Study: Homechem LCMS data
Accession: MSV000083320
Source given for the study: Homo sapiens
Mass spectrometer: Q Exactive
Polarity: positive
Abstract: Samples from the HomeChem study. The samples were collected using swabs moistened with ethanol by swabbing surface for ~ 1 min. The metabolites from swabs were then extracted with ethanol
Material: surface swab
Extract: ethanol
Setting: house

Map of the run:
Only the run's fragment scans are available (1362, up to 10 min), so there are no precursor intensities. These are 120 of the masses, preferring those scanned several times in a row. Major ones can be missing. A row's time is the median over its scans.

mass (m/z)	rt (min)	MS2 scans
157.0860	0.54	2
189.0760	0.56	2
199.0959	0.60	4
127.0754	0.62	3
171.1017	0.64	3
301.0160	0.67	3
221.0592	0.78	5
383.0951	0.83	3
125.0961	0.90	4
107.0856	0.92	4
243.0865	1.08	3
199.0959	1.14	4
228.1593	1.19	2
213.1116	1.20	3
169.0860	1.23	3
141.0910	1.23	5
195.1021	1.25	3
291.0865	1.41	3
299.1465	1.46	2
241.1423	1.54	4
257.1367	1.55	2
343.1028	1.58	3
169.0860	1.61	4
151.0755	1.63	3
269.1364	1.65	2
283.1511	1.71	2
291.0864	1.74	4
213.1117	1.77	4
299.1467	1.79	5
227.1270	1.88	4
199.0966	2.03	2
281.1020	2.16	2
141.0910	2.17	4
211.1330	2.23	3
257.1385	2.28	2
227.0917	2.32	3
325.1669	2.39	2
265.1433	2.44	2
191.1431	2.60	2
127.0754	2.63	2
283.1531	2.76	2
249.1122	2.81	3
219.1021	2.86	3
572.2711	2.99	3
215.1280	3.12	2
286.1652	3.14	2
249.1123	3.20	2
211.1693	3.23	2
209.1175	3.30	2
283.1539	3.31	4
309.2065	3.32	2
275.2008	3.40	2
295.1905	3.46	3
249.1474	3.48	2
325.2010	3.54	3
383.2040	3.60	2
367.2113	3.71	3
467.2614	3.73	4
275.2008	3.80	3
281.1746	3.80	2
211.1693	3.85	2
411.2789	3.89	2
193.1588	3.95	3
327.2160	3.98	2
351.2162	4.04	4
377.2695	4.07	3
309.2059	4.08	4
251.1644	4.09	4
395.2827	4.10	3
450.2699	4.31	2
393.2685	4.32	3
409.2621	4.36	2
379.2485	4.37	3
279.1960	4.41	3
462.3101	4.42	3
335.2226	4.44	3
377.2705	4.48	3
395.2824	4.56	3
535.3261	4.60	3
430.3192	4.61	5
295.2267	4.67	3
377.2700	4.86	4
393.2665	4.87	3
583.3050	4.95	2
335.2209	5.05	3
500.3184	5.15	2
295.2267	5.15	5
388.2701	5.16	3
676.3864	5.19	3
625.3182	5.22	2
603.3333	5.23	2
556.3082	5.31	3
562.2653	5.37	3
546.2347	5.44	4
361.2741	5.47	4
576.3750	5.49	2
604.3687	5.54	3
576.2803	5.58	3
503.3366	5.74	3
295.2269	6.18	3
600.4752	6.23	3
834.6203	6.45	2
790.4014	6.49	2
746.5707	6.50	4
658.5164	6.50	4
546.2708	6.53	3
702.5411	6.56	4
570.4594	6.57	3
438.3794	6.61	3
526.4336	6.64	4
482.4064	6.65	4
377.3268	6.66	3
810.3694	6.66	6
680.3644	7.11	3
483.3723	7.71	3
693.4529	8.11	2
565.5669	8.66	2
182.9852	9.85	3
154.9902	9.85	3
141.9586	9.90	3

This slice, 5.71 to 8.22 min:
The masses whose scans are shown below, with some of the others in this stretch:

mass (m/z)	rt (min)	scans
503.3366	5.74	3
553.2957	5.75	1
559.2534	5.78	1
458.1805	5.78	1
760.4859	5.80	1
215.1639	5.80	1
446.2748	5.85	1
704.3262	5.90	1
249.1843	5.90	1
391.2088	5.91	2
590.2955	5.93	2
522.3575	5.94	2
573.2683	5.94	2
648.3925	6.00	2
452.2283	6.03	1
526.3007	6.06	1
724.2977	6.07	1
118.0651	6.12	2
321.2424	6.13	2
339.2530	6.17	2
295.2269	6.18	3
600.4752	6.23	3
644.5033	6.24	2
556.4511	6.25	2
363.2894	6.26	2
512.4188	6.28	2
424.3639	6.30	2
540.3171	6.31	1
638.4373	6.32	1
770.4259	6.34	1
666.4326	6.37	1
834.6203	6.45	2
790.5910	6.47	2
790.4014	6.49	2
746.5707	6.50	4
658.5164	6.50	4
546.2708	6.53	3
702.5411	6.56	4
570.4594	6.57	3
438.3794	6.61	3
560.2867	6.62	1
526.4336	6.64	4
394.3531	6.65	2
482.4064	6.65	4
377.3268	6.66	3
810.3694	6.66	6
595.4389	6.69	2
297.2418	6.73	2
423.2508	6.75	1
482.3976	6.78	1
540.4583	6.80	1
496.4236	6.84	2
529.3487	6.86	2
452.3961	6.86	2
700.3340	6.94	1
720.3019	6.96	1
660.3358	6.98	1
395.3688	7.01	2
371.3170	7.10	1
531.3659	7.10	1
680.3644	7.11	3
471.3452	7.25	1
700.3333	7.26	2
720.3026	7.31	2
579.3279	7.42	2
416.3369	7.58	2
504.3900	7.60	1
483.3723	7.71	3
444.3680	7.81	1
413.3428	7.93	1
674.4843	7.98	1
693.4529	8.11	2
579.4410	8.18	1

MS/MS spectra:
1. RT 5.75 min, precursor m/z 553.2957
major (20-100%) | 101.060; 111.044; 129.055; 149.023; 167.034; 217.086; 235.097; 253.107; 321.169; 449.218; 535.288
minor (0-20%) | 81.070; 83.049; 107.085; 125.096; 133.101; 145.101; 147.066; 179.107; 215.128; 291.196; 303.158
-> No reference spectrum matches. Tentative formulas, best first: C36H41O5+ 0.87. Assuming C36H41O5+: fragment formulas: 321.169 C18H25O5+, 303.158 C18H23O4+, 291.196 C18H27O3+, 253.107 C13H17O5+, 235.097 C13H15O4+, 217.086 C13H13O3+, 215.128 C11H19O4+, 179.107 C11H15O2+, 167.034 C8H7O4+, 149.023 C8H5O3+, 147.066 C6H11O4+, 145.101 C11H13+, 133.101 C10H13+, 129.055 C6H9O3+, 111.044 C6H7O2+, 107.085 C8H11+, 101.060 C5H9O2+, 83.049 C5H7O+, 81.070 C6H9+.

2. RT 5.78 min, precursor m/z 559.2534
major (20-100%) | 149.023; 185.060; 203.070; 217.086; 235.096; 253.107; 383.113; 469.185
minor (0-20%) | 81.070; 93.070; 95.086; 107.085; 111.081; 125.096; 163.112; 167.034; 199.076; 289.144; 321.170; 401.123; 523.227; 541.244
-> Level 4: C30H39O10+.
Peak assignments: 81.070 = C6H9+; 93.070 = C7H9+; 95.086 = C7H11+; 107.085 = C8H11+; 111.081 = C7H11O+; 149.023 = C8H5O3+; 163.112 = C11H15O+; 167.034 = C8H7O4+; 185.060 = C12H9O2+; 199.076 = C13H11O2+; 203.070 = C12H11O3+; 217.086 = C13H13O3+; 235.096 = C13H15O4+; 253.107 = C13H17O5+; 289.144 = C17H21O4+; 321.170 = C18H25O5+; 383.113 = C21H19O7+ (loss of C9H20O3); 401.123 = C21H21O8+ (loss of C9H18O2); 469.185 = C26H29O8+ (loss of C4H10O2); 541.244 = C30H37O9+ (loss of H2O)

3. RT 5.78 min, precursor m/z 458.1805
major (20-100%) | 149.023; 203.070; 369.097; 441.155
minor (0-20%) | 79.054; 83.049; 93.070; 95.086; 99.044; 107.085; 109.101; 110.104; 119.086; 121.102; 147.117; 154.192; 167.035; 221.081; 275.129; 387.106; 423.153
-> C24H28NO8+; most likely C24H24O8 as [M+NH4]+. No structure assigned. Estimated probability 0.98.
Possible structures for C24H24O8 [M+NH4]+ (probability): pharacine, O=C1OCCCCOC(=O)c2ccc(cc2)C(=O)OCCCCOC(=O)c2ccc1cc2 (0.44); O=C1OCCCCOC(=O)c2ccccc2C(=O)OCCCCOC(=O)c2ccccc21 (0.05); not listed (0.51)
Peak assignments: 93.070 = C7H9+; 95.086 = C7H11+; 107.085 = C8H11+; 109.101 = C8H13+; 119.086 = C9H11+; 149.023 = C8H5O3+; 167.035 = C8H7O4+; 203.070 = C12H11O3+; 221.081 = C12H13O4+; 369.097 = C20H17O7+ (loss of C4H11NO); 387.106 = C20H19O8+ (loss of C4H9N); 441.155 = C24H25O8+ (loss of NH3)

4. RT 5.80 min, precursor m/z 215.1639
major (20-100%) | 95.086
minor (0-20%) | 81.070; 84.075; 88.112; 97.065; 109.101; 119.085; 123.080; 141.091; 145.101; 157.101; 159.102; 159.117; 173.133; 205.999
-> C12H23O3+; most likely C12H22O3 as [M+H]+. No structure assigned. Estimated probability 0.96.
Possible structures for C12H22O3 [M+H]+ (probability): butyl 8-oxooctanoate, CCCCOC(=O)CCCCCCC=O (0.07); butyl 7-oxooctanoate, CCCCOC(=O)CCCCCC(C)=O (0.03); not listed (0.90)
Peak assignments: 81.070 = C6H9+ (loss of C6H14O3); 95.086 = C7H11+ (loss of C5H12O3); 109.101 = C8H13+ (loss of C4H10O3); 119.085 = C9H11+; 141.091 = C8H13O2+ (loss of C4H10O); 145.101 = C11H13+; 159.102 = C8H15O3+ (loss of C4H8)

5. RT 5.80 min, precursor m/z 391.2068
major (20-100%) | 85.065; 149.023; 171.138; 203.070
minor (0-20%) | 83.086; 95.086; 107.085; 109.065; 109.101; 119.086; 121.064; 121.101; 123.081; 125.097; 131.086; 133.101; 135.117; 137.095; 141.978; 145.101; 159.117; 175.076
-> Tentative composition C29H27O+. May be an in-source fragment. Estimated probability 0.63.
Peak assignments: 83.086 = C6H11+; 85.065 = C5H9O+; 95.086 = C7H11+; 107.085 = C8H11+; 109.065 = C7H9O+; 109.101 = C8H13+; 119.086 = C9H11+; 121.064 = C8H9O+; 131.086 = C10H11+; 133.101 = C10H13+; 135.117 = C10H15+; 137.095 = C9H13O+; 145.101 = C11H13+; 159.117 = C12H15+

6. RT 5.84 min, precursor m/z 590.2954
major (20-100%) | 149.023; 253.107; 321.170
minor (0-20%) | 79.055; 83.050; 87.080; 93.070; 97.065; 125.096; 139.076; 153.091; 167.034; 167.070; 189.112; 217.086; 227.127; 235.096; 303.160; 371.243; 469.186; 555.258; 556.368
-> C31H44NO10+; most likely C31H40O10 as [M+NH4]+. No structure assigned. Estimated probability 0.94.
Possible structures for C31H40O10 [M+NH4]+ (probability): CC(C)(CO)COC(=O)c1ccc(C(=O)OCC(C)(C)COC(=O)c2ccc(C(=O)OCC(C)(C)CO)cc2)cc1 (in silico) (0.13); not listed (0.87)
Peak assignments: 149.023 = C8H5O3+; 167.034 = C8H7O4+; 217.086 = C13H13O3+; 235.096 = C13H15O4+; 253.107 = C13H17O5+; 321.170 = C18H25O5+; 555.258 = C31H39O9+ (loss of H2O + NH3)

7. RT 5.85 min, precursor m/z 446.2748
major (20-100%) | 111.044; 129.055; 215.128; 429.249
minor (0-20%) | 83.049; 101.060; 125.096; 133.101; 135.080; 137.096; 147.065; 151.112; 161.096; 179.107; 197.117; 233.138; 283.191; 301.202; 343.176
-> Composition C22H40NO8+; not identified further. Estimated probability 1.00.
Peak assignments: 83.049 = C5H7O+; 101.060 = C5H9O2+; 111.044 = C6H7O2+; 129.055 = C6H9O3+; 147.065 = C6H11O4+; 179.107 = C11H15O2+; 197.117 = C11H17O3+; 215.128 = C11H19O4+; 283.191 = C16H27O4+ (loss of C6H13NO4); 301.202 = C16H29O5+ (loss of C6H11NO3); 429.249 = C22H37O8+ (loss of NH3)

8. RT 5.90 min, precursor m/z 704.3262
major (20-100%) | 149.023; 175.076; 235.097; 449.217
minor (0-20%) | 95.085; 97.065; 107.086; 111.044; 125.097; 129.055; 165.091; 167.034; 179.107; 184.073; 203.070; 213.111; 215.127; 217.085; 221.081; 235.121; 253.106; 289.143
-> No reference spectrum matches. Formula: undetermined. Small ions: 129.055 C6H9O3+, 111.044 C6H7O2+.

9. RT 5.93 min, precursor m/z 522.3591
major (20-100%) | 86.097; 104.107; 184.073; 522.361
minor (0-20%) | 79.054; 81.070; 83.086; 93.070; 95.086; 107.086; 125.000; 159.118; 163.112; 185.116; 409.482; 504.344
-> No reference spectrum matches. Formula: undetermined. Small ions: 104.107 C5H14NO+, 86.097 C5H12N+. Commonly read as 104.107 (choline), though other structures fit.

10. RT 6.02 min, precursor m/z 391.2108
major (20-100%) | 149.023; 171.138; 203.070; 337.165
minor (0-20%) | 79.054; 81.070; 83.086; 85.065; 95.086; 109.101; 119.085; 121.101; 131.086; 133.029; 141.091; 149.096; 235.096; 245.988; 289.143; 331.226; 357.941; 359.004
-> Tentative composition C22H31O6+. Estimated probability 0.59.
Peak assignments: 81.070 = C6H9+; 83.086 = C6H11+; 85.065 = C5H9O+; 95.086 = C7H11+; 109.101 = C8H13+; 119.085 = C9H11+; 131.086 = C10H11+; 133.029 = C8H5O2+; 141.091 = C8H13O2+; 149.023 = C8H5O3+; 149.096 = C10H13O+; 171.138 = C10H19O2+; 203.070 = C12H11O3+ (loss of C10H20O3); 235.096 = C13H15O4+ (loss of C9H16O2); 289.143 = C17H21O4+ (loss of C5H10O2); 337.165 = C18H25O6+ (loss of C4H6)

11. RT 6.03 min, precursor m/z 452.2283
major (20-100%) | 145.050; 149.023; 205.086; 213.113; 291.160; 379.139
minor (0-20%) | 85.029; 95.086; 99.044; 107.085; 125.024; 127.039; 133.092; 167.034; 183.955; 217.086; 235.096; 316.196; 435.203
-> Tentative composition C23H34NO8+. Estimated probability 0.78.
Peak assignments: 85.029 = C4H5O2+; 99.044 = C5H7O2+; 127.039 = C6H7O3+; 145.050 = C6H9O4+; 149.023 = C8H5O3+; 167.034 = C8H7O4+; 205.086 = C12H13O3+; 213.113 = C11H17O4+; 217.086 = C13H13O3+; 235.096 = C13H15O4+; 291.160 = C17H23O4+ (loss of C6H11NO4); 379.139 = C19H23O8+ (loss of C4H11N)

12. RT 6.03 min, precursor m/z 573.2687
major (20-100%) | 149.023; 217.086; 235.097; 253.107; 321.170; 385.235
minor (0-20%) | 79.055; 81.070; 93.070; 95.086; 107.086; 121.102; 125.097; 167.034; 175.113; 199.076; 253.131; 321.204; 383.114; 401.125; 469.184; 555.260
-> Elutes with scan 6, and together they fit one molecule, C31H40O10, as [M+NH4]+ there and [M+H]+ here. That would make the ion C31H41O10+.
Peak assignments: 93.070 = C7H9+; 95.086 = C7H11+; 107.086 = C8H11+; 149.023 = C8H5O3+; 167.034 = C8H7O4+; 199.076 = C13H11O2+; 217.086 = C13H13O3+; 235.097 = C13H15O4+; 253.107 = C13H17O5+; 321.170 = C18H25O5+; 469.184 = C26H29O8+ (loss of C5H12O2); 555.260 = C31H39O9+ (loss of H2O)

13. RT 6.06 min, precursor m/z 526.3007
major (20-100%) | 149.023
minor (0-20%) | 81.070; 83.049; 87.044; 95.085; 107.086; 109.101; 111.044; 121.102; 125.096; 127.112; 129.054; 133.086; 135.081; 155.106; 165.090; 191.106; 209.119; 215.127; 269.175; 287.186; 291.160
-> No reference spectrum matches. Tentative formulas, best first: C27H44NO9+ 0.72. Assuming C27H44NO9+: assigned ions: 291.160 C17H23O4+, 287.186 C15H27O5+, 269.175 C15H25O4+, 215.127 C11H19O4+, 165.090 C10H13O2+, 155.106 C9H15O2+, 149.023 C8H5O3+, 133.086 C6H13O3+, 129.054 C6H9O3+, 127.112 C8H15O+, 111.044 C6H7O2+, 109.101 C8H13+, 107.086 C8H11+, 95.085 C7H11+, 87.044 C4H7O2+, 83.049 C5H7O+, 81.070 C6H9+.

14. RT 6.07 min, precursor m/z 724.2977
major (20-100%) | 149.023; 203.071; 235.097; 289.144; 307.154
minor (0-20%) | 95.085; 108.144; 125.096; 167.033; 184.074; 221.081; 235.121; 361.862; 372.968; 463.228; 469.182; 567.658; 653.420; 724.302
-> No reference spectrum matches. Formula: undetermined. Small ions: 95.085 C7H11+.

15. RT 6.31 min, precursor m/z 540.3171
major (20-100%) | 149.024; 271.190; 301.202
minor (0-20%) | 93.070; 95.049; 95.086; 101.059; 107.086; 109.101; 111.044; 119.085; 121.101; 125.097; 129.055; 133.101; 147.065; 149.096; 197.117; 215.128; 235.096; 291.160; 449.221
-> C28H46NO9+; most likely C28H42O9 as [M+NH4]+. No structure assigned. Estimated probability 0.73.
Peak assignments: 93.070 = C7H9+; 95.049 = C6H7O+; 95.086 = C7H11+; 101.059 = C5H9O2+; 107.086 = C8H11+; 109.101 = C8H13+; 111.044 = C6H7O2+; 119.085 = C9H11+; 129.055 = C6H9O3+; 133.101 = C10H13+; 147.065 = C6H11O4+; 149.024 = C8H5O3+; 149.096 = C10H13O+; 197.117 = C11H17O3+; 215.128 = C11H19O4+; 235.096 = C13H15O4+; 271.190 = C15H27O4+; 291.160 = C17H23O4+; 301.202 = C16H29O5+

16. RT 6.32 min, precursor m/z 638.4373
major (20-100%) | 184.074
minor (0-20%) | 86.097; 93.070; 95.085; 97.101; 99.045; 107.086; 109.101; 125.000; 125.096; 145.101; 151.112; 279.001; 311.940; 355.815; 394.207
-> Composition C32H65NO9P+; not identified further. Estimated probability 0.91. Likely class: Glycerophospholipids. A better scan would help confirm this.
Peak assignments: 86.097 = C5H12N+; 93.070 = C7H9+; 95.085 = C7H11+; 97.101 = C7H13+; 99.045 = C5H7O2+; 107.086 = C8H11+; 109.101 = C8H13+; 125.000 = C2H6O4P+; 145.101 = C11H13+; 151.112 = C10H15O+; 184.074 = C5H15NO4P+

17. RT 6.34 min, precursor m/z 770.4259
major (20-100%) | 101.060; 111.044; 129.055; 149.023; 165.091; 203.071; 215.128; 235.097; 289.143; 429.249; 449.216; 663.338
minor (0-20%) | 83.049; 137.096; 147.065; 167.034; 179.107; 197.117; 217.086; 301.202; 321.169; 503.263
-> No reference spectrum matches. Formula: undetermined. Small ions: 165.091 C10H13O2+, 147.065 C6H11O4+, 137.096 C9H13O+, 129.055 C6H9O3+, 111.044 C6H7O2+, 101.060 C5H9O2+, 83.049 C5H7O+.

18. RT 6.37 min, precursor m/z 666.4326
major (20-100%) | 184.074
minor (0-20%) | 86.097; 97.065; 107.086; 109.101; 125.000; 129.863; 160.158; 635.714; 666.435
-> A weak lead: PC 25:1;O2, C33H64NO10P, [M+H]+. Estimated probability 0.68.
Peak assignments: 86.097 = C5H12N+; 107.086 = C8H11+; 184.074 = C5H15NO4P+; 666.435 = C33H65NO10P+ (precursor)

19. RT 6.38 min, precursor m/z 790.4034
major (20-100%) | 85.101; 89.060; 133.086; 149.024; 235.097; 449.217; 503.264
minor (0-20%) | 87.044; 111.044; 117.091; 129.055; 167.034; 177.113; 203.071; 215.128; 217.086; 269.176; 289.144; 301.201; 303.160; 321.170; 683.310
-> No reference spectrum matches. Formula: undetermined. Small ions: 133.086 C6H13O3+, 129.055 C6H9O3+, 117.091 C6H13O2+, 111.044 C6H7O2+, 89.060 C4H9O2+, 87.044 C4H7O2+, 85.101 C6H13+. Commonly read as 133.086 (polyethylene glycol unit), 89.060 (polyethylene glycol unit), though other structures fit.

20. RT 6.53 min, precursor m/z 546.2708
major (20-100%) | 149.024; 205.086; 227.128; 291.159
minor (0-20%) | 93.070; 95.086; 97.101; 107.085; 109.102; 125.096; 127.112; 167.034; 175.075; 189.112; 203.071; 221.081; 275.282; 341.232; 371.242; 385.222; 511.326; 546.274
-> C29H40NO9+; most likely C29H36O9 as [M+NH4]+. No structure assigned. A better scan would help confirm this. Estimated probability 0.79.
Peak assignments: 93.070 = C7H9+; 95.086 = C7H11+; 97.101 = C7H13+; 107.085 = C8H11+; 109.102 = C8H13+; 127.112 = C8H15O+; 149.024 = C8H5O3+; 167.034 = C8H7O4+; 175.075 = C11H11O2+; 189.112 = C9H17O4+; 203.071 = C12H11O3+; 205.086 = C12H13O3+; 221.081 = C12H13O4+; 227.128 = C12H19O4+; 291.159 = C17H23O4+; 341.232 = C19H33O5+; 371.242 = C20H35O6+ (loss of C9H5NO3); 385.222 = C20H33O7+ (loss of C9H7NO2); 546.274 = C29H40NO9+ (precursor)

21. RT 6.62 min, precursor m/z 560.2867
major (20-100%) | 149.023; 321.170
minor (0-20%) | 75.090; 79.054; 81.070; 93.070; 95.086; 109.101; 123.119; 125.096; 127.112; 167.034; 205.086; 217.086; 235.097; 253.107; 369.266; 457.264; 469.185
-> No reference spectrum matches. Tentative formulas, best first: C30H42NO9+ 0.52. Assuming C30H42NO9+: fragment formulas: 321.170 C18H25O5+, 253.107 C13H17O5+, 235.097 C13H15O4+, 217.086 C13H13O3+, 205.086 C12H13O3+, 167.034 C8H7O4+, 149.023 C8H5O3+, 109.101 C8H13+, 95.086 C7H11+, 93.070 C7H9+, 81.070 C6H9+.

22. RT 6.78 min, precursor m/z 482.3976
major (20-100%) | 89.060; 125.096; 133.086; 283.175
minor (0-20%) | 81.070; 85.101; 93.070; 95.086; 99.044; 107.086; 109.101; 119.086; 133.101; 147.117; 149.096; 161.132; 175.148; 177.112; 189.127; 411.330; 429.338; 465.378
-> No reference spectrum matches. Formula: undetermined. Small ions: 161.132 C12H17+, 149.096 C10H13O+, 147.117 C11H15+, 133.101 C10H13+, 133.086 C6H13O3+, 119.086 C9H11+, 109.101 C8H13+, 107.086 C8H11+, 99.044 C5H7O2+, 95.086 C7H11+, 93.070 C7H9+, 89.060 C4H9O2+, 85.101 C6H13+, 81.070 C6H9+. Commonly read as 133.086 (polyethylene glycol unit), 89.060 (polyethylene glycol unit), though other structures fit.

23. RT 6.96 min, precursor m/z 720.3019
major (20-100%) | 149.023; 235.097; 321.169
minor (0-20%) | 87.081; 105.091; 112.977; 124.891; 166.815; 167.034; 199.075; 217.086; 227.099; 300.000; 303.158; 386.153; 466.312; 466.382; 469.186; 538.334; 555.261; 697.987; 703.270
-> Tentative composition C39H46NO12+. Estimated probability 0.57.
Peak assignments: 105.091 = C5H13O2+; 149.023 = C8H5O3+; 167.034 = C8H7O4+; 199.075 = C13H11O2+; 217.086 = C13H13O3+; 235.097 = C13H15O4+; 303.158 = C18H23O4+; 321.169 = C18H25O5+; 469.186 = C26H29O8+

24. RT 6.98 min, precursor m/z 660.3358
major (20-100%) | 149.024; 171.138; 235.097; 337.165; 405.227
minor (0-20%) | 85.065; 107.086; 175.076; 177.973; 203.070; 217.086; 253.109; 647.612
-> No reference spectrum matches. Formula: undetermined. Small ions: 171.138 C10H19O2+, 107.086 C8H11+, 85.065 C5H9O+.

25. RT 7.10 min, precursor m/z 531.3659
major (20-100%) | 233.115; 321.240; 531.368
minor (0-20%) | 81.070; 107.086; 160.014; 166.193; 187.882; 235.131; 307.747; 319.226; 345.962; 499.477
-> Composition C30H52NaO6+; not identified further. A better scan would help confirm this. Estimated probability 0.94.
Peak assignments: 81.070 = C6H9+; 107.086 = C8H11+; 233.115 = C12H18NaO3+; 235.131 = C12H20NaO3+; 319.226 = C18H32NaO3+; 321.240 = C18H34NaO3+; 531.368 = C30H52NaO6+ (precursor)

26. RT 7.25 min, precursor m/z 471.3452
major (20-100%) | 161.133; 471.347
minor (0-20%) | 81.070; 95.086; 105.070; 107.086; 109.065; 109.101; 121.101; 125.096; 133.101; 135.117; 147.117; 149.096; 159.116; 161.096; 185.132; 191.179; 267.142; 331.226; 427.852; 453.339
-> [M+H]+ of C30H46O4; best candidate, uncertain: enoxolone, CC1(C(=O)O)CCC2(C)CCC3(C)C(=CC(=O)C4C5(C)CCC(O)C(C)(C)C5CCC43C)C2C1. Estimated probability 0.69.
Possible structures for C30H46O4 [M+H]+ (probability): enoxolone, CC1(C(=O)O)CCC2(C)CCC3(C)C(=CC(=O)C4C5(C)CCC(O)C(C)(C)C5CCC43C)C2C1 (0.69); Obtusilin, CC1CCC2(C(=O)O)CCC3(C)C(=CC(=O)C4C5(C)CCC(O)C(C)(C)C5CCC43C)C2C1C (0.06); COC(=O)C1CCC2(C)CCC3(C)C(=CC(=O)C4C5(C)CCC(O)C(C)(C)C5CCC43C)C2C1 (0.05); not listed (0.20)
Peak assignments: 81.070 = C6H9+; 95.086 = C7H11+; 105.070 = C8H9+; 107.086 = C8H11+; 109.065 = C7H9O+; 109.101 = C8H13+; 133.101 = C10H13+; 135.117 = C10H15+; 147.117 = C11H15+; 149.096 = C10H13O+; 159.116 = C12H15+; 161.096 = C11H13O+; 161.133 = C12H17+; 185.132 = C14H17+; 191.179 = C14H23+; 471.347 = C30H47O4+ (precursor)

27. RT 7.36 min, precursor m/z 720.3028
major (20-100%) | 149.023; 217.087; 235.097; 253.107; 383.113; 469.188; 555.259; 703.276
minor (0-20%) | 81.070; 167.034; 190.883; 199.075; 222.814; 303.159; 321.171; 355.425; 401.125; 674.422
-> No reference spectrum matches. Tentative formulas, best first: C39H46NO12+ 0.55. Assuming C39H46NO12+: peaks explained: 703.276 C39H43O12+, 555.259 C31H39O9+, 469.188 C26H29O8+, 401.125 C21H21O8+, 383.113 C21H19O7+, 303.159 C18H23O4+, 253.107 C13H17O5+, 235.097 C13H15O4+, 217.087 C13H13O3+, 199.075 C13H11O2+, 167.034 C8H7O4+, 149.023 C8H5O3+. Neutral losses: NH3 to 703.276.

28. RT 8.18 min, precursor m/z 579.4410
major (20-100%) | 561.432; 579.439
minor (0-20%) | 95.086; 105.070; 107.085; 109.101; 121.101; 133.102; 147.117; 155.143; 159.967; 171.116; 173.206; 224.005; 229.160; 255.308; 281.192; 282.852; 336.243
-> Tentative composition C38H59O4+. Estimated probability 0.82.
Peak assignments: 95.086 = C7H11+; 105.070 = C8H9+; 107.085 = C8H11+; 109.101 = C8H13+; 133.102 = C10H13+; 147.117 = C11H15+; 155.143 = C10H19O+; 171.116 = C13H15+; 229.160 = C16H21O+; 561.432 = C38H57O3+ (loss of H2O); 579.439 = C38H59O4+ (precursor)

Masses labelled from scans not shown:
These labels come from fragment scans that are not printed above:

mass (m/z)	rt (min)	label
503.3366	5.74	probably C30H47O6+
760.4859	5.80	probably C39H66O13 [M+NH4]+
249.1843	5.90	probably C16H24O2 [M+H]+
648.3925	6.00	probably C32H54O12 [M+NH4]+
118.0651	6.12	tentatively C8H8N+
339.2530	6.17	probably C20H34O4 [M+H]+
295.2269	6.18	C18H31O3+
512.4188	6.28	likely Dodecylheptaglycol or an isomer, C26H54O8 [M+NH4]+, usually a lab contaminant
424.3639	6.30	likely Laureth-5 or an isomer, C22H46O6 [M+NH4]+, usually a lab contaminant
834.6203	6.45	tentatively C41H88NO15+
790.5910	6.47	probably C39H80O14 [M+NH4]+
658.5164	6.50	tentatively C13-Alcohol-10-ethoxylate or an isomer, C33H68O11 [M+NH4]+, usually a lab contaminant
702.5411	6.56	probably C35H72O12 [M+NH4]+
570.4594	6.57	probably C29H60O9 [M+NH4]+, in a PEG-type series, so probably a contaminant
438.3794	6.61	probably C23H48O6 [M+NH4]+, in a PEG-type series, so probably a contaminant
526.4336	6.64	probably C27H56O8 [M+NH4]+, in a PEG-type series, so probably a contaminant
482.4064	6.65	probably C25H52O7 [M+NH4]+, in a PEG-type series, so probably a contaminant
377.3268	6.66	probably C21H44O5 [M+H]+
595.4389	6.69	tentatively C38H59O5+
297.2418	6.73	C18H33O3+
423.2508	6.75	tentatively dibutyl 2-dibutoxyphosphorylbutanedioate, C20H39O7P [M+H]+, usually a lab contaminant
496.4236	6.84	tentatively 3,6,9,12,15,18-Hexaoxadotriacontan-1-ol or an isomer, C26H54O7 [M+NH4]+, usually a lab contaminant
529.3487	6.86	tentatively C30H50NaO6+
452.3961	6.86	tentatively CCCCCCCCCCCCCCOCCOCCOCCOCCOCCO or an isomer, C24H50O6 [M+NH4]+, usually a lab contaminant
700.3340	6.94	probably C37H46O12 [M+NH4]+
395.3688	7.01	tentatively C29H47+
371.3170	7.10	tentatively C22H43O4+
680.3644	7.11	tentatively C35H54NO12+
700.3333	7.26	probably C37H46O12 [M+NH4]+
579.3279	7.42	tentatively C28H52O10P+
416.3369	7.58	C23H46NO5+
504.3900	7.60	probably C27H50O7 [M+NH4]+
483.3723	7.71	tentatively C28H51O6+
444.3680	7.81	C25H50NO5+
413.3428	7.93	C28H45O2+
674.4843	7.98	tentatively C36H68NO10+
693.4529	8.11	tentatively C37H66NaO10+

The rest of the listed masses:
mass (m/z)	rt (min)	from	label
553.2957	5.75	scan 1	unassigned
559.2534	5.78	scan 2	C30H39O10+
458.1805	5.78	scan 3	probably C24H24O8 [M+NH4]+
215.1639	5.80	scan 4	probably C12H22O3 [M+H]+
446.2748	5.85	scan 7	C22H40NO8+
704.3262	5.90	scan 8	unassigned
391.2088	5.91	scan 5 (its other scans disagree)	tentatively C29H27O+
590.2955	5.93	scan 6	probably C31H40O10 [M+NH4]+
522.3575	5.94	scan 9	unassigned
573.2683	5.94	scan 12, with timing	probably [M+H]+ of the molecule that gives 590.2955 (C31H40O10)
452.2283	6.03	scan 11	tentatively C23H34NO8+
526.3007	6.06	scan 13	unassigned
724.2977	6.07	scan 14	unassigned
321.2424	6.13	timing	probably [M+H-H2O]+ of the molecule that gives 339.2530 (C20H34O4)
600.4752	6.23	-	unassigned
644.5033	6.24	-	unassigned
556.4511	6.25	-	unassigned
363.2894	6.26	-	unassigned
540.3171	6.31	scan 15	probably C28H42O9 [M+NH4]+
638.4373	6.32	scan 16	probably C32H65NO9P+
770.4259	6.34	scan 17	unassigned
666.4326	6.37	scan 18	tentatively PC 25:1;O2, C33H64NO10P [M+H]+
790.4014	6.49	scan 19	unassigned
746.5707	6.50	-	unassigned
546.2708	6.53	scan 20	probably C29H36O9 [M+NH4]+
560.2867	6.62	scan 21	unassigned
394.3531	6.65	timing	probably [M+NH4]+ of the molecule that gives 377.3268 (C21H44O5)
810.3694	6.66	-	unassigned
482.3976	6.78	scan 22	unassigned
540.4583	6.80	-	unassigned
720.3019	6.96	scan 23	tentatively C39H46NO12+
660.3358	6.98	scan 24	unassigned
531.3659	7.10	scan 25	probably C30H52NaO6+
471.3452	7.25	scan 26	tentatively enoxolone, C30H46O4 [M+H]+
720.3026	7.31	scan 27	unassigned
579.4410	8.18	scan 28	tentatively C38H59O4+

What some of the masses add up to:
- At 5.93 min, 2 masses probably come from one molecule, C31H40O10: 590.2955 [M+NH4]+ and 573.2683 [M+H]+.
- At 6.17 min, 2 masses probably come from one molecule, C20H34O4: 339.2530 [M+H]+ and 321.2424 [M+H-H2O]+.
- At 6.66 min, 2 masses probably come from one molecule, C21H44O5: 377.3268 [M+H]+ and 394.3531 [M+NH4]+.